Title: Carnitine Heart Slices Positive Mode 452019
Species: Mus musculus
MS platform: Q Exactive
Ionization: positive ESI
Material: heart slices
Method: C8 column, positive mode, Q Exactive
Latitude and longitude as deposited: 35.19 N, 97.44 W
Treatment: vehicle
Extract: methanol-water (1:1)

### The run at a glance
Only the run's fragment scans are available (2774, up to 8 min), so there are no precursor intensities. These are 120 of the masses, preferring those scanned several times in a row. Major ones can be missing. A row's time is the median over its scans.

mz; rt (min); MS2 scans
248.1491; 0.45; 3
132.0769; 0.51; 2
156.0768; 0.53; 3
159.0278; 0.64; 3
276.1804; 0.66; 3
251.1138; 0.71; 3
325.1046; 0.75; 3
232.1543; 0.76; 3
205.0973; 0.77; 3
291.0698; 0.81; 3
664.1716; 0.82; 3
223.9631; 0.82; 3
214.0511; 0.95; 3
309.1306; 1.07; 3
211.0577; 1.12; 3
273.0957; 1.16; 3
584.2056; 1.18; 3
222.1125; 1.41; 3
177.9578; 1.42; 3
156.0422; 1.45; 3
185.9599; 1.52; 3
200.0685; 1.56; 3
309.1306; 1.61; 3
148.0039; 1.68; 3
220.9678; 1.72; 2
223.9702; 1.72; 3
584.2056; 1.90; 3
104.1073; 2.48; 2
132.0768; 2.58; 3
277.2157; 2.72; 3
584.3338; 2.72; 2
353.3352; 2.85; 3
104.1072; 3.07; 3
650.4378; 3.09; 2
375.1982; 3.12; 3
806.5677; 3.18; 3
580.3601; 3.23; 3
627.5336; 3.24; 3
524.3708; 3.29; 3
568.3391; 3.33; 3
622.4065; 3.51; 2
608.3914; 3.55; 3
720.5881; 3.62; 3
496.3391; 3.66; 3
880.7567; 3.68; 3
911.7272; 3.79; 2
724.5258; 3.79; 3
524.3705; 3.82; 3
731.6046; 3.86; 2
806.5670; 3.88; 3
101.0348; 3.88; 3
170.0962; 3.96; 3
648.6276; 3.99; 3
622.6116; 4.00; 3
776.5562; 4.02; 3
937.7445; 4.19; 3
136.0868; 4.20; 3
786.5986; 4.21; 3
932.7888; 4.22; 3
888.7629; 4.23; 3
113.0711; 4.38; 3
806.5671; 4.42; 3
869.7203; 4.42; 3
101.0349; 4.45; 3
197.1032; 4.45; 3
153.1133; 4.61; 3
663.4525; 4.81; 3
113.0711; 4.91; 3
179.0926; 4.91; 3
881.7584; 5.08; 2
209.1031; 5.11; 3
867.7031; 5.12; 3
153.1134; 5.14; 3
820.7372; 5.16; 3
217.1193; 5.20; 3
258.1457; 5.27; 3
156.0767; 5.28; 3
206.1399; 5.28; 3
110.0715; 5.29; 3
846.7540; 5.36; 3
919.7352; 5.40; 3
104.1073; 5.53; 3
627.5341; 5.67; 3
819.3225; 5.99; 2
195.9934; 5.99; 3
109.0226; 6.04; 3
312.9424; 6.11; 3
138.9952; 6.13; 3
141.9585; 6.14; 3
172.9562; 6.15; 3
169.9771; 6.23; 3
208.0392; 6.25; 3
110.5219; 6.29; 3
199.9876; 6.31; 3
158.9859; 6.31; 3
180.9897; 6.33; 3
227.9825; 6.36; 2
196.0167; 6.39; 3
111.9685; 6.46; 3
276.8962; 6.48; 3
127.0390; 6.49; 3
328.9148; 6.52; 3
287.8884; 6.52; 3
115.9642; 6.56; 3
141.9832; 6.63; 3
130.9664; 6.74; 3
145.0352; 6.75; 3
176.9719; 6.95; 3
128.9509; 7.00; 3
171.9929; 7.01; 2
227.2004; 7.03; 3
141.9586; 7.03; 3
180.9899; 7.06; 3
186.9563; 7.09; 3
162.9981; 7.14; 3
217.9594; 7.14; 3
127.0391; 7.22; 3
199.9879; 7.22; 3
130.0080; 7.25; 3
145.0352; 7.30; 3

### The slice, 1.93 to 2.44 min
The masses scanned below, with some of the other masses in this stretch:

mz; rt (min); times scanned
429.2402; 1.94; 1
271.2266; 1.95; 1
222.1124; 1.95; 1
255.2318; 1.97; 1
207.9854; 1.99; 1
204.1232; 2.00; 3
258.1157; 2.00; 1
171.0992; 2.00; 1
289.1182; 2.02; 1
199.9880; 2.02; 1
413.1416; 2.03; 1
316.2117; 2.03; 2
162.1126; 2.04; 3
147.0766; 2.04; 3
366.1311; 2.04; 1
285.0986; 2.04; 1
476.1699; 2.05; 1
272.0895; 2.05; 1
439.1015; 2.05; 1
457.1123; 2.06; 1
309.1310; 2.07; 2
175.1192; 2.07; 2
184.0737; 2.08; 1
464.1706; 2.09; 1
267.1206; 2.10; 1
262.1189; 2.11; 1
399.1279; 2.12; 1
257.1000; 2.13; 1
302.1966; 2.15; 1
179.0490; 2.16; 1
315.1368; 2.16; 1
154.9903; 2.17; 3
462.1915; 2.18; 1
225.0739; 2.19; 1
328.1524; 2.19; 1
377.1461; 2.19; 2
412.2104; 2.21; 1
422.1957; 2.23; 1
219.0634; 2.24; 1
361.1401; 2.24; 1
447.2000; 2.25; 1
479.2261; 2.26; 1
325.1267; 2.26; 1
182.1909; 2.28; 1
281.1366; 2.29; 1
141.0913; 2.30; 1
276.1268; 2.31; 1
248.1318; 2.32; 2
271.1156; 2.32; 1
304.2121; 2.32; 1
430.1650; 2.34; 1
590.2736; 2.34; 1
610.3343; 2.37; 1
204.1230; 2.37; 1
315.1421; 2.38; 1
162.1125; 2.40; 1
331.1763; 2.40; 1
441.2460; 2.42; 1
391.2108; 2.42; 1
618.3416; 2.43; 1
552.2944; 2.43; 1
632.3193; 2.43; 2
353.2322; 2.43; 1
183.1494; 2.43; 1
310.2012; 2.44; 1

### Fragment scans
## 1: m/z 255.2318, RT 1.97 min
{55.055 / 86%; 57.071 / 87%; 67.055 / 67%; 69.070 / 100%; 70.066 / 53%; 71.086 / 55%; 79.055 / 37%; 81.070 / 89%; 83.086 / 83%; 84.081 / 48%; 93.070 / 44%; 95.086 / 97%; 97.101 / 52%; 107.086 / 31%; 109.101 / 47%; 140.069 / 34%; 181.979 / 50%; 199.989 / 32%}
Fragments with one fitting formula: 109.101 C8H13+, 97.101 C7H13+, 95.086 C7H11+, 83.086 C6H11+, 81.070 C6H9+, 71.086 C5H11+, 69.070 C5H9+, 67.055 C5H7+, 57.071 C4H9+, 55.055 C4H7+.

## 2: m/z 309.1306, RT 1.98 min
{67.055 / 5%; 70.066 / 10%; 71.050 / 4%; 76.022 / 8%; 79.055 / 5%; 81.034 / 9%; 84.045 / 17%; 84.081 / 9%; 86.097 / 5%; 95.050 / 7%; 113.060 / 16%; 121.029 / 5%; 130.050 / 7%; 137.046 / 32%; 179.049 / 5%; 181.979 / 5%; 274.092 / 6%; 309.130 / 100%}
Fragments with one fitting formula: 130.050 C5H8NO3+, 95.050 C6H7O+, 86.097 C5H12N+, 84.081 C5H10N+, 84.045 C4H6NO+, 81.034 C5H5O+, 79.055 C6H7+, 71.050 C4H7O+, 70.066 C4H8N+, 67.055 C5H7+. Often a marker: 86.097 (leucine or isoleucine immonium), 84.081 (lysine or pipecolate immonium), 84.045 (glutamate or glutamine fragment); isomers are possible.

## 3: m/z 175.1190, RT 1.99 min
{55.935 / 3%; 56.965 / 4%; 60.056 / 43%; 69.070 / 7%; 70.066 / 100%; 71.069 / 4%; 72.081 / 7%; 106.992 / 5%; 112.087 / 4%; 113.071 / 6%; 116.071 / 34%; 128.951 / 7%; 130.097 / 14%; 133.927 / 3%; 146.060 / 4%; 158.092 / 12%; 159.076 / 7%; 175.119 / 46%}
[M+H]+ of C6H14N4O2. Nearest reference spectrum Arginine, C(CNC(=N)N)CC(N)C(=O)O; the fit is partial, so an isomer is as likely.
Fragment ions: 175.119 C6H15N4O2+ (precursor); 158.092 C6H12N3O2+ (loss of NH3); 130.097 C5H12N3O+ (loss of CH3NO); 116.071 C5H10NO2+ (loss of CH5N3); 112.087 C5H10N3+ (loss of CH5NO2); 72.081 C4H10N+; 70.066 C4H8N+

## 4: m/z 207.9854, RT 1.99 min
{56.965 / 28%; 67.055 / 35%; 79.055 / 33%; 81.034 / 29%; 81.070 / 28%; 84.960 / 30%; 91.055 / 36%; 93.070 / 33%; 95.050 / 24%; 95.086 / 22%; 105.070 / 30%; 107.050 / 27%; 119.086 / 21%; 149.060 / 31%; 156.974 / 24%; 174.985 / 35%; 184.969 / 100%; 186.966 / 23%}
No confident match or formula.

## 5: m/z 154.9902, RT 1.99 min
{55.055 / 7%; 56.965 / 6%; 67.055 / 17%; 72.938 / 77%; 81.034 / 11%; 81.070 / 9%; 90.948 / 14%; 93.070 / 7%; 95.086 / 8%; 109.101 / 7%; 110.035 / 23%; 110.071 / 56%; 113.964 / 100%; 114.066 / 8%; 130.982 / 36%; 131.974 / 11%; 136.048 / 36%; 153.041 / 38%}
Probably not a sample metabolite as such: iron adduct ion, FeC4H7N2O+.

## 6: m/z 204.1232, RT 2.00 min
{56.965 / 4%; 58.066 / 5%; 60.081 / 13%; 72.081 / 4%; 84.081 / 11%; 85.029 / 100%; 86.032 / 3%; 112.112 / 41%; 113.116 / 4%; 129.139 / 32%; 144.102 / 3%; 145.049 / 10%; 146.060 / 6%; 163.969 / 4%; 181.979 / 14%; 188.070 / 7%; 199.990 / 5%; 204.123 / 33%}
[M]+ of C9H18NO4; a weak lead is Acetylcarnitine, CC(=O)OC(CC(=O)O)C[N+](C)(C)C or something close to it.
Fragment ions: 204.123 C9H18NO4+ (precursor); 145.049 C6H9O4+ (loss of C3H9N); 112.112 C7H14N+ (loss of C2H4O4); 85.029 C4H5O2+; 84.081 C5H10N+; 60.081 C3H10N+; 58.066 C3H8N+

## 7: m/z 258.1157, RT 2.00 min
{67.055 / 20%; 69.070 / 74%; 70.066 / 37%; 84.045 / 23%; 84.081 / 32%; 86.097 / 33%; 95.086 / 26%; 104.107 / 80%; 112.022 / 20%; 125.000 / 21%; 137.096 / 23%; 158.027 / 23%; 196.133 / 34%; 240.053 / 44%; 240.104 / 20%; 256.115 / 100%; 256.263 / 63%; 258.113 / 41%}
Fragments with one fitting formula: 104.107 C5H14NO+, 95.086 C7H11+, 86.097 C5H12N+, 84.081 C5H10N+, 84.045 C4H6NO+, 70.066 C4H8N+, 69.070 C5H9+, 67.055 C5H7+. Often a marker: 104.107 (choline), 86.097 (leucine or isoleucine immonium), 84.081 (lysine or pipecolate immonium); isomers are possible.

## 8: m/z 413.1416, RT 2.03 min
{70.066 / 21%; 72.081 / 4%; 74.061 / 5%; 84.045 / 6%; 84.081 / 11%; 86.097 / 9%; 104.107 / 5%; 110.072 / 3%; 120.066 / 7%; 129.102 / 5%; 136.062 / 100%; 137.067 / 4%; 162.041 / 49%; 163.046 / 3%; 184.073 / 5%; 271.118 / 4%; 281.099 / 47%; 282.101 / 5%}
Tentative: N6-Threonylcarbamoyladenosine (C15H20N6O8, [M+H]+), CC(O)C(NC(=O)Nc1ncnc2c1ncn2C1OC(CO)C(O)C1O)C(=O)O, or a close isomer.
Fragment ions: 120.066 C4H10NO3+; 74.061 C3H8NO+

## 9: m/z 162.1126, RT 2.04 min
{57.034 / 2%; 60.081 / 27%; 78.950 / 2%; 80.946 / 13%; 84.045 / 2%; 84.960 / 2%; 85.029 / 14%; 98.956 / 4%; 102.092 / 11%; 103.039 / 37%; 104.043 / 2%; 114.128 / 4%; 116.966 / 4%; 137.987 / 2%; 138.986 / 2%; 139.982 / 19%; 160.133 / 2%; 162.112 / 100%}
Ion formula C7H16NO3+; adduct and structure open.
Fragment ions: 162.112 C7H16NO3+ (precursor); 103.039 C4H7O3+ (loss of C3H9N); 102.092 C5H12NO+ (loss of C2H4O2); 85.029 C4H5O2+; 84.045 C4H6NO+; 60.081 C3H10N+; 57.034 C3H5O+

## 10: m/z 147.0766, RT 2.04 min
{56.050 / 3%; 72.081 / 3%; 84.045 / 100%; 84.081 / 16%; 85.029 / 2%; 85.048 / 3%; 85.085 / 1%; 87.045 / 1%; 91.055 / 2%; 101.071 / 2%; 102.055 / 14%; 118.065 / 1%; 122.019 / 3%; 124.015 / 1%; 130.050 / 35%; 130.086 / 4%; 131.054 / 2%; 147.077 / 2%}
Neutral formula C5H10N2O3 ([M+H]+); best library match Glutamine, SMILES NC(=O)CCC(N)C(=O)O.
Fragment ions: 147.077 C5H11N2O3+ (precursor); 130.050 C5H8NO3+ (loss of NH3); 102.055 C4H8NO2+ (loss of CH3NO); 101.071 C4H9N2O+ (loss of CH2O2); 85.029 C4H5O2+ (loss of CH6N2O); 84.045 C4H6NO+ (loss of CH5NO2); 56.050 C3H6N+ (loss of C2H5NO3)

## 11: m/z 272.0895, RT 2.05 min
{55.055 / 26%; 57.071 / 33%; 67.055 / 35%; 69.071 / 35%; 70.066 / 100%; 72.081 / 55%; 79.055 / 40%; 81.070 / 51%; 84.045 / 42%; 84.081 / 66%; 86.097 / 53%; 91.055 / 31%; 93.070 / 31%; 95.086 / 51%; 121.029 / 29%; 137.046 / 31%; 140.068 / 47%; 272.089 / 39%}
Fragments with one fitting formula: 95.086 C7H11+, 93.070 C7H9+, 91.055 C7H7+, 86.097 C5H12N+, 84.081 C5H10N+, 84.045 C4H6NO+, 81.070 C6H9+, 79.055 C6H7+, 72.081 C4H10N+, 70.066 C4H8N+, 69.071 C5H9+, 67.055 C5H7+, 57.071 C4H9+, 55.055 C4H7+. Often a marker: 91.055 (benzyl or tropylium), 86.097 (leucine or isoleucine immonium), 84.081 (lysine or pipecolate immonium); isomers are possible.

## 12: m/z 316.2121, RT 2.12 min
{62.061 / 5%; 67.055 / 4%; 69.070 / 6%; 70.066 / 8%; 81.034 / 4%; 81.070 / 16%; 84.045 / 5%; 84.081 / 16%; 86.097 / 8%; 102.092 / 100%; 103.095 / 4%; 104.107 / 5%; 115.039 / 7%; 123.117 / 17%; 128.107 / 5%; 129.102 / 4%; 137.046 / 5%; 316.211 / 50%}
Ion C16H30NO5+, likely [M+H]+ of C16H29NO5; structure open.
Candidates for C16H29NO5 [M+H]+, with the chance of each: COC(=O)CCC(=O)OCCN1C(C)(C)CC(O)CC1(C)C, p=0.10; CC1(C)CC(OC(=O)CCCC(=O)O)CC(C)(C)N1CCO (in silico), p=0.04; COC(=O)CCC(=O)OC1CC(C)(C)N(CCO)C(C)(C)C1 (in silico), p=0.04; not listed, p=0.82
Fragment ions: 316.211 C16H30NO5+ (precursor); 128.107 C7H14NO+; 123.117 C9H15+; 115.039 C5H7O3+; 104.107 C5H14NO+; 102.092 C5H12NO+; 86.097 C5H12N+; 84.081 C5H10N+; 84.045 C4H6NO+; 81.070 C6H9+; 81.034 C5H5O+; 70.066 C4H8N+; 69.070 C5H9+; 67.055 C5H7+; 62.061 C2H8NO+

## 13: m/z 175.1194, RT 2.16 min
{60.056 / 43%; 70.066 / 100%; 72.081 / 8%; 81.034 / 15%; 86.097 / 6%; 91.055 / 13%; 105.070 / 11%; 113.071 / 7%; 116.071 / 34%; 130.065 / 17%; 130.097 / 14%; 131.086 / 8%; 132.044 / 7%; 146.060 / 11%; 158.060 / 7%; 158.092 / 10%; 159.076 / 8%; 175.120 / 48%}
C6H14N4O2, [M+H]+: Arginine or an isomer (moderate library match). N=C(N)NCCCC(N)C(=O)O.
Fragment ions: 175.120 C6H15N4O2+ (precursor); 158.092 C6H12N3O2+ (loss of NH3); 130.097 C5H12N3O+ (loss of CH3NO); 116.071 C5H10NO2+ (loss of CH5N3); 72.081 C4H10N+; 70.066 C4H8N+

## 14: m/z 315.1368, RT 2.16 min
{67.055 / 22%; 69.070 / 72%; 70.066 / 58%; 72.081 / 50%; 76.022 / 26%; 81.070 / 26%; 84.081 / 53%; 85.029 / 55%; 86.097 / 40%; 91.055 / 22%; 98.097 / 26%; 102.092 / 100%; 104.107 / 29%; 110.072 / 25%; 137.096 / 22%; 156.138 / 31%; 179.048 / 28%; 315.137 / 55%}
Best ion formula, uncertain: C14H23N2O4S+.
Fragment ions: 315.137 C14H23N2O4S+ (precursor); 179.048 C5H11N2O3S+; 156.138 C9H18NO+; 137.096 C9H13O+; 104.107 C5H14NO+; 102.092 C5H12NO+; 98.097 C6H12N+; 91.055 C7H7+; 86.097 C5H12N+; 85.029 C4H5O2+; 84.081 C5H10N+; 81.070 C6H9+; 76.022 C2H6NS+; 72.081 C4H10N+; 70.066 C4H8N+; 69.070 C5H9+; 67.055 C5H7+

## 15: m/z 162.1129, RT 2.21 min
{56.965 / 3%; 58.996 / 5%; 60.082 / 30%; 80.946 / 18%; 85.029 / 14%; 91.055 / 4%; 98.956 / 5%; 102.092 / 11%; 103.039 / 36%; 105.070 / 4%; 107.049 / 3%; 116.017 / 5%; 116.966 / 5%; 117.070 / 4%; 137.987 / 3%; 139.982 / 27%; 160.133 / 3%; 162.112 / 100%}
Ion formula C7H16NO3+; adduct and structure open.
Fragment ions: 162.112 C7H16NO3+ (precursor); 103.039 C4H7O3+ (loss of C3H9N); 102.092 C5H12NO+ (loss of C2H4O2); 91.055 C7H7+; 85.029 C4H5O2+; 60.082 C3H10N+

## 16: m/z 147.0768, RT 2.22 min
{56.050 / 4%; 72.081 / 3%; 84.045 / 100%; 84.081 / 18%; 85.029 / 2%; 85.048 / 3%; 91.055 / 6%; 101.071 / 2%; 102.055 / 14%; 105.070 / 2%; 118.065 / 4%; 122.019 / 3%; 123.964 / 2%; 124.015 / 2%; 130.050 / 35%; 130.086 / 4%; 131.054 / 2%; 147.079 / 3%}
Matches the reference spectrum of Glutamine. Formula C5H10N2O3, ion [M+H]+, structure NC(=O)CCC(N)C(=O)O.
Fragment ions: 130.050 C5H8NO3+ (loss of NH3); 102.055 C4H8NO2+ (loss of CH3NO); 101.071 C4H9N2O+ (loss of CH2O2); 85.029 C4H5O2+ (loss of CH6N2O); 84.045 C4H6NO+ (loss of CH5NO2); 56.050 C3H6N+ (loss of C2H5NO3)

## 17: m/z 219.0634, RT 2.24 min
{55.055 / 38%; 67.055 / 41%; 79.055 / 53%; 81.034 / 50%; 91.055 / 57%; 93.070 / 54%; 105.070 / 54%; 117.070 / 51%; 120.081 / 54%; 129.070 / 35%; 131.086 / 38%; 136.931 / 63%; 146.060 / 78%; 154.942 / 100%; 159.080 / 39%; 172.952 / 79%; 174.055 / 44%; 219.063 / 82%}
Fragments with one fitting formula: 131.086 C10H11+, 117.070 C9H9+, 105.070 C8H9+, 93.070 C7H9+, 91.055 C7H7+, 81.034 C5H5O+, 79.055 C6H7+, 67.055 C5H7+, 55.055 C4H7+. Often a marker: 91.055 (benzyl or tropylium); isomers are possible.

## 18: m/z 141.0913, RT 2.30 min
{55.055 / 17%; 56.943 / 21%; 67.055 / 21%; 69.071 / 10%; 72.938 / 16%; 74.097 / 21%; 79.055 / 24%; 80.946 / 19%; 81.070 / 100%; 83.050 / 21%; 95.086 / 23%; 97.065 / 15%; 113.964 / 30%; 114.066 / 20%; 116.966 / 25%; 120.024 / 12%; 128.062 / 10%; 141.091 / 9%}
Ion formula C8H13O2+; adduct and structure open.
Fragment ions: 141.091 C8H13O2+ (precursor); 97.065 C6H9O+ (loss of C2H4O); 95.086 C7H11+ (loss of CH2O2); 83.050 C5H7O+ (loss of C3H6O); 81.070 C6H9+ (loss of C2H4O2); 79.055 C6H7+ (loss of C2H6O2); 69.071 C5H9+ (loss of C3H4O2); 67.055 C5H7+ (loss of C3H6O2); 55.055 C4H7+ (loss of C4H6O2)

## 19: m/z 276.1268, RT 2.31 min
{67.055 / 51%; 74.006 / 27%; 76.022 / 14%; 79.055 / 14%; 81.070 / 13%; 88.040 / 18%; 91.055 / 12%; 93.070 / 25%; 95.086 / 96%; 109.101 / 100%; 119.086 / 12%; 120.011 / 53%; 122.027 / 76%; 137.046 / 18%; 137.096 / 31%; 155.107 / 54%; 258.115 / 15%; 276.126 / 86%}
Ion formula C12H22NO4S+; adduct and structure open.
Fragment ions: 276.126 C12H22NO4S+ (precursor); 258.115 C12H20NO3S+ (loss of H2O); 155.107 C9H15O2+; 137.096 C9H13O+; 122.027 C3H8NO2S+; 120.011 C3H6NO2S+; 119.086 C9H11+; 109.101 C8H13+; 95.086 C7H11+; 93.070 C7H9+; 91.055 C7H7+; 88.040 C3H6NO2+; 81.070 C6H9+; 79.055 C6H7+; 76.022 C2H6NS+; 74.006 C2H4NS+; 67.055 C5H7+

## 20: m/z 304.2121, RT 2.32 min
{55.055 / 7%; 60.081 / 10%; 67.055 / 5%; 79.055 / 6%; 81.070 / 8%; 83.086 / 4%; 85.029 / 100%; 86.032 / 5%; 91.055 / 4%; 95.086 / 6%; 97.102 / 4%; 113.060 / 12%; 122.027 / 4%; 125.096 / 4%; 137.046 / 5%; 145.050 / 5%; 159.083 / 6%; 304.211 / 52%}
Level 3: CAR 8:0;O | C15H29NO5 | [M+H]+.
Fragment ions: 304.211 C15H30NO5+ (precursor); 145.050 C6H9O4+; 137.046 C4H9O5+; 113.060 C6H9O2+; 95.086 C7H11+; 91.055 C7H7+; 85.029 C4H5O2+; 81.070 C6H9+; 79.055 C6H7+; 67.055 C5H7+; 60.081 C3H10N+; 55.055 C4H7+

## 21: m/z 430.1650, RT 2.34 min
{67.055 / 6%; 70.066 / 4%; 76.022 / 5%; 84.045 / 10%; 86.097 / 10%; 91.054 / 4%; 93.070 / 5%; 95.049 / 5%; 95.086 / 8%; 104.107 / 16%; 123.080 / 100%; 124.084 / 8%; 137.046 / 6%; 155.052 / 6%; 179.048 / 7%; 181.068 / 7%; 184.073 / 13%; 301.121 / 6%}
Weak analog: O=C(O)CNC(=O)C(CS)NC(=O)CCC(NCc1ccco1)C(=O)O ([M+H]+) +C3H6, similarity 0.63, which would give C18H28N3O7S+. Fragments with one fitting formula: 104.107 C5H14NO+, 95.086 C7H11+, 93.070 C7H9+, 86.097 C5H12N+, 84.045 C4H6NO+, 67.055 C5H7+. Often a marker: 104.107 (choline); isomers are possible.

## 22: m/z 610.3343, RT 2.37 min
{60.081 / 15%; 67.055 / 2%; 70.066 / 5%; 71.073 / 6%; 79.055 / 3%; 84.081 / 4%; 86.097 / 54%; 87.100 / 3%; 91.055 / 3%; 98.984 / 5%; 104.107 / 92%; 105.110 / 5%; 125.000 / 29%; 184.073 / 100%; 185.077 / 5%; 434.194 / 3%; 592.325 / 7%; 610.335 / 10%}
Ion C28H53NO11P+, likely [M+H]+ of C28H52NO11P; structure open.
Candidates for C28H52NO11P [M+H]+, with the chance of each: CCCCCC(O)C=CC1OC(O)CC(O)C1CC=CCCCC(=O)OC(CO)COP(=O)([O-])OCC[N+](C)(C)C (in silico), p=0.20; not listed, p=0.80
Fragment ions: 610.335 C28H53NO11P+ (precursor); 592.325 C28H51NO10P+ (loss of H2O); 184.073 C5H15NO4P+; 125.000 C2H6O4P+; 104.107 C5H14NO+; 98.984 H4O4P+; 86.097 C5H12N+; 70.066 C4H8N+; 60.081 C3H10N+

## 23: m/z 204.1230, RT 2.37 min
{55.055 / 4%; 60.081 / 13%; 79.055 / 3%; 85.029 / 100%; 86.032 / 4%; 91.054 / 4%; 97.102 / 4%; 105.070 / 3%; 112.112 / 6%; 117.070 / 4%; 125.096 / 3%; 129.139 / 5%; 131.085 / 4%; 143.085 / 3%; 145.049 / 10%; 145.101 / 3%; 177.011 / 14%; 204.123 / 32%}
Ion formula C9H18NO4+; adduct and structure open.
Fragment ions: 204.123 C9H18NO4+ (precursor); 145.049 C6H9O4+ (loss of C3H9N); 112.112 C7H14N+ (loss of C2H4O4); 85.029 C4H5O2+; 60.081 C3H10N+

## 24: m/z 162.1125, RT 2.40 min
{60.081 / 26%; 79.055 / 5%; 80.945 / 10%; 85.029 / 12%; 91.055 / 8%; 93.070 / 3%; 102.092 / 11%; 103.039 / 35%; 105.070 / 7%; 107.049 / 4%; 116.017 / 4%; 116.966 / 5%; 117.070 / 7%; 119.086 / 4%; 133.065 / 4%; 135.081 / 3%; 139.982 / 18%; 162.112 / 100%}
Ion formula C7H16NO3+; adduct and structure open.
Fragment ions: 162.112 C7H16NO3+ (precursor); 103.039 C4H7O3+ (loss of C3H9N); 102.092 C5H12NO+ (loss of C2H4O2); 91.055 C7H7+; 85.029 C4H5O2+; 79.055 C6H7+; 60.081 C3H10N+

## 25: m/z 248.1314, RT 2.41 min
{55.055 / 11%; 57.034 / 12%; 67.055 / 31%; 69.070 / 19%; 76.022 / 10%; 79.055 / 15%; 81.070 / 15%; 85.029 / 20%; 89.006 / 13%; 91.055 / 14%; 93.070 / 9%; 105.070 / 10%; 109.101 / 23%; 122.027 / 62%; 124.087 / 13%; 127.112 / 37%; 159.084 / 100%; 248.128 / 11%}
Ion C11H22NO3S+, likely [M+H]+ of C11H21NO3S; structure open.
Candidates for C11H21NO3S [M+H]+, with the chance of each: CCCCCC(=O)CCSCC(N)C(=O)O (in silico), p=0.16; not listed, p=0.84
Fragment ions: 159.084 C8H15OS+ (loss of C3H7NO2); 127.112 C8H15O+; 122.027 C3H8NO2S+; 109.101 C8H13+; 105.070 C8H9+; 93.070 C7H9+; 91.055 C7H7+; 89.006 C3H5OS+; 85.029 C4H5O2+; 81.070 C6H9+; 79.055 C6H7+; 76.022 C2H6NS+; 69.070 C5H9+; 67.055 C5H7+; 57.034 C3H5O+; 55.055 C4H7+

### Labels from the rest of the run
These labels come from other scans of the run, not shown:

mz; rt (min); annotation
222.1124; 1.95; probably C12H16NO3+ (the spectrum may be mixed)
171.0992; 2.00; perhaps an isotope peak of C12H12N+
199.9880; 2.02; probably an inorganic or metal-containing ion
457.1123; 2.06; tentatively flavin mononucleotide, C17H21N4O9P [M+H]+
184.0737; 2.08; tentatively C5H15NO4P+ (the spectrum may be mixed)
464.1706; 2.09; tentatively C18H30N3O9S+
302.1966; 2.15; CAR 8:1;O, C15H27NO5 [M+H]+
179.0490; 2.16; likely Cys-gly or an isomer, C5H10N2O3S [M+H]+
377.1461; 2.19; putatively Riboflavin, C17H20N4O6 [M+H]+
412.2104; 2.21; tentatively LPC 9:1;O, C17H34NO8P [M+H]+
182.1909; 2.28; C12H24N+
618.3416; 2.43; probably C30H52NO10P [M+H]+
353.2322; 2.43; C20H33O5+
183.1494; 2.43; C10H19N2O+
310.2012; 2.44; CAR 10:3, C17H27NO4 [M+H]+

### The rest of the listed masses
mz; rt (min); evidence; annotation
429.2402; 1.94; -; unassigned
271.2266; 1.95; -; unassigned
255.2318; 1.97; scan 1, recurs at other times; unassigned (perhaps background, or a peak's tail)
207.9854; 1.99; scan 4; unassigned
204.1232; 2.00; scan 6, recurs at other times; tentatively Acetylcarnitine or an isomer, C9H18NO4 [M]+ (perhaps background, or a peak's tail)
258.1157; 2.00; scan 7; unassigned
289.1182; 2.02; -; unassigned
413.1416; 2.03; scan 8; tentatively N6-Threonylcarbamoyladenosine or an isomer, C15H20N6O8 [M+H]+
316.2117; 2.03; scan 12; probably C16H29NO5 [M+H]+
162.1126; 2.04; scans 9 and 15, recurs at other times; C7H16NO3+ (perhaps background, or a peak's tail)
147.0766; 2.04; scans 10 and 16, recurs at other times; putatively Glutamine, C5H10N2O3 [M+H]+ (perhaps background, or a peak's tail)
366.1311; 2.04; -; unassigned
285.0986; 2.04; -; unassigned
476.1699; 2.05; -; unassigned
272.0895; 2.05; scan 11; unassigned
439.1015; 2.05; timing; probably [M+H-H2O]+ of the molecule that gives 457.1123 (tentatively flavin mononucleotide)
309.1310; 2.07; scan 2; unassigned
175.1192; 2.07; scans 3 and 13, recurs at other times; tentatively Arginine or an isomer, C6H14N4O2 [M+H]+ (perhaps background, or a peak's tail)
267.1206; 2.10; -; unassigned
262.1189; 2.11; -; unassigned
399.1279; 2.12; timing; probably [M+Na]+ of the molecule that gives 377.1461 (putatively Riboflavin)
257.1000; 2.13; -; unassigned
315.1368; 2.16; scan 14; tentatively C14H23N2O4S+
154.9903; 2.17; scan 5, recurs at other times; probably an iron adduct ion (perhaps background, or a peak's tail)
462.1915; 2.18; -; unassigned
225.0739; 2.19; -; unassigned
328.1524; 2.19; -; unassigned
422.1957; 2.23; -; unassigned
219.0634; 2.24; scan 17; unassigned
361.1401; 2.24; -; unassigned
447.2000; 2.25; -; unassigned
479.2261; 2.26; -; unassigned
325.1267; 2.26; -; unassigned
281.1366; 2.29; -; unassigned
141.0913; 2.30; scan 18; C8H13O2+
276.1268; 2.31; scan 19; C12H22NO4S+
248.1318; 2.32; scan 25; probably C11H21NO3S [M+H]+
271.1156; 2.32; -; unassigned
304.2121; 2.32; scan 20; CAR 8:0;O, C15H29NO5 [M+H]+
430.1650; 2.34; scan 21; unassigned
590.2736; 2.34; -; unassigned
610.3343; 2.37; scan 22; probably C28H52NO11P [M+H]+
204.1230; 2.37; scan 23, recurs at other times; C9H18NO4+ (perhaps background, or a peak's tail)
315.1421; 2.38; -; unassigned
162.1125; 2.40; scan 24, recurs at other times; C7H16NO3+ (perhaps background, or a peak's tail)
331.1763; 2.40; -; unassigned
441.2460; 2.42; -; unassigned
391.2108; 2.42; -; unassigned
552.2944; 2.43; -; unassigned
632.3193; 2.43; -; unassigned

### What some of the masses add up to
- At 2.06 min, 2 masses probably come from one molecule, tentatively flavin mononucleotide (C17H21N4O9P): 457.1123 [M+H]+ and 439.1015 [M+H-H2O]+.
- At 2.19 min, 2 masses probably come from one molecule, putatively Riboflavin (C17H20N4O6): 377.1461 [M+H]+ and 399.1279 [M+Na]+.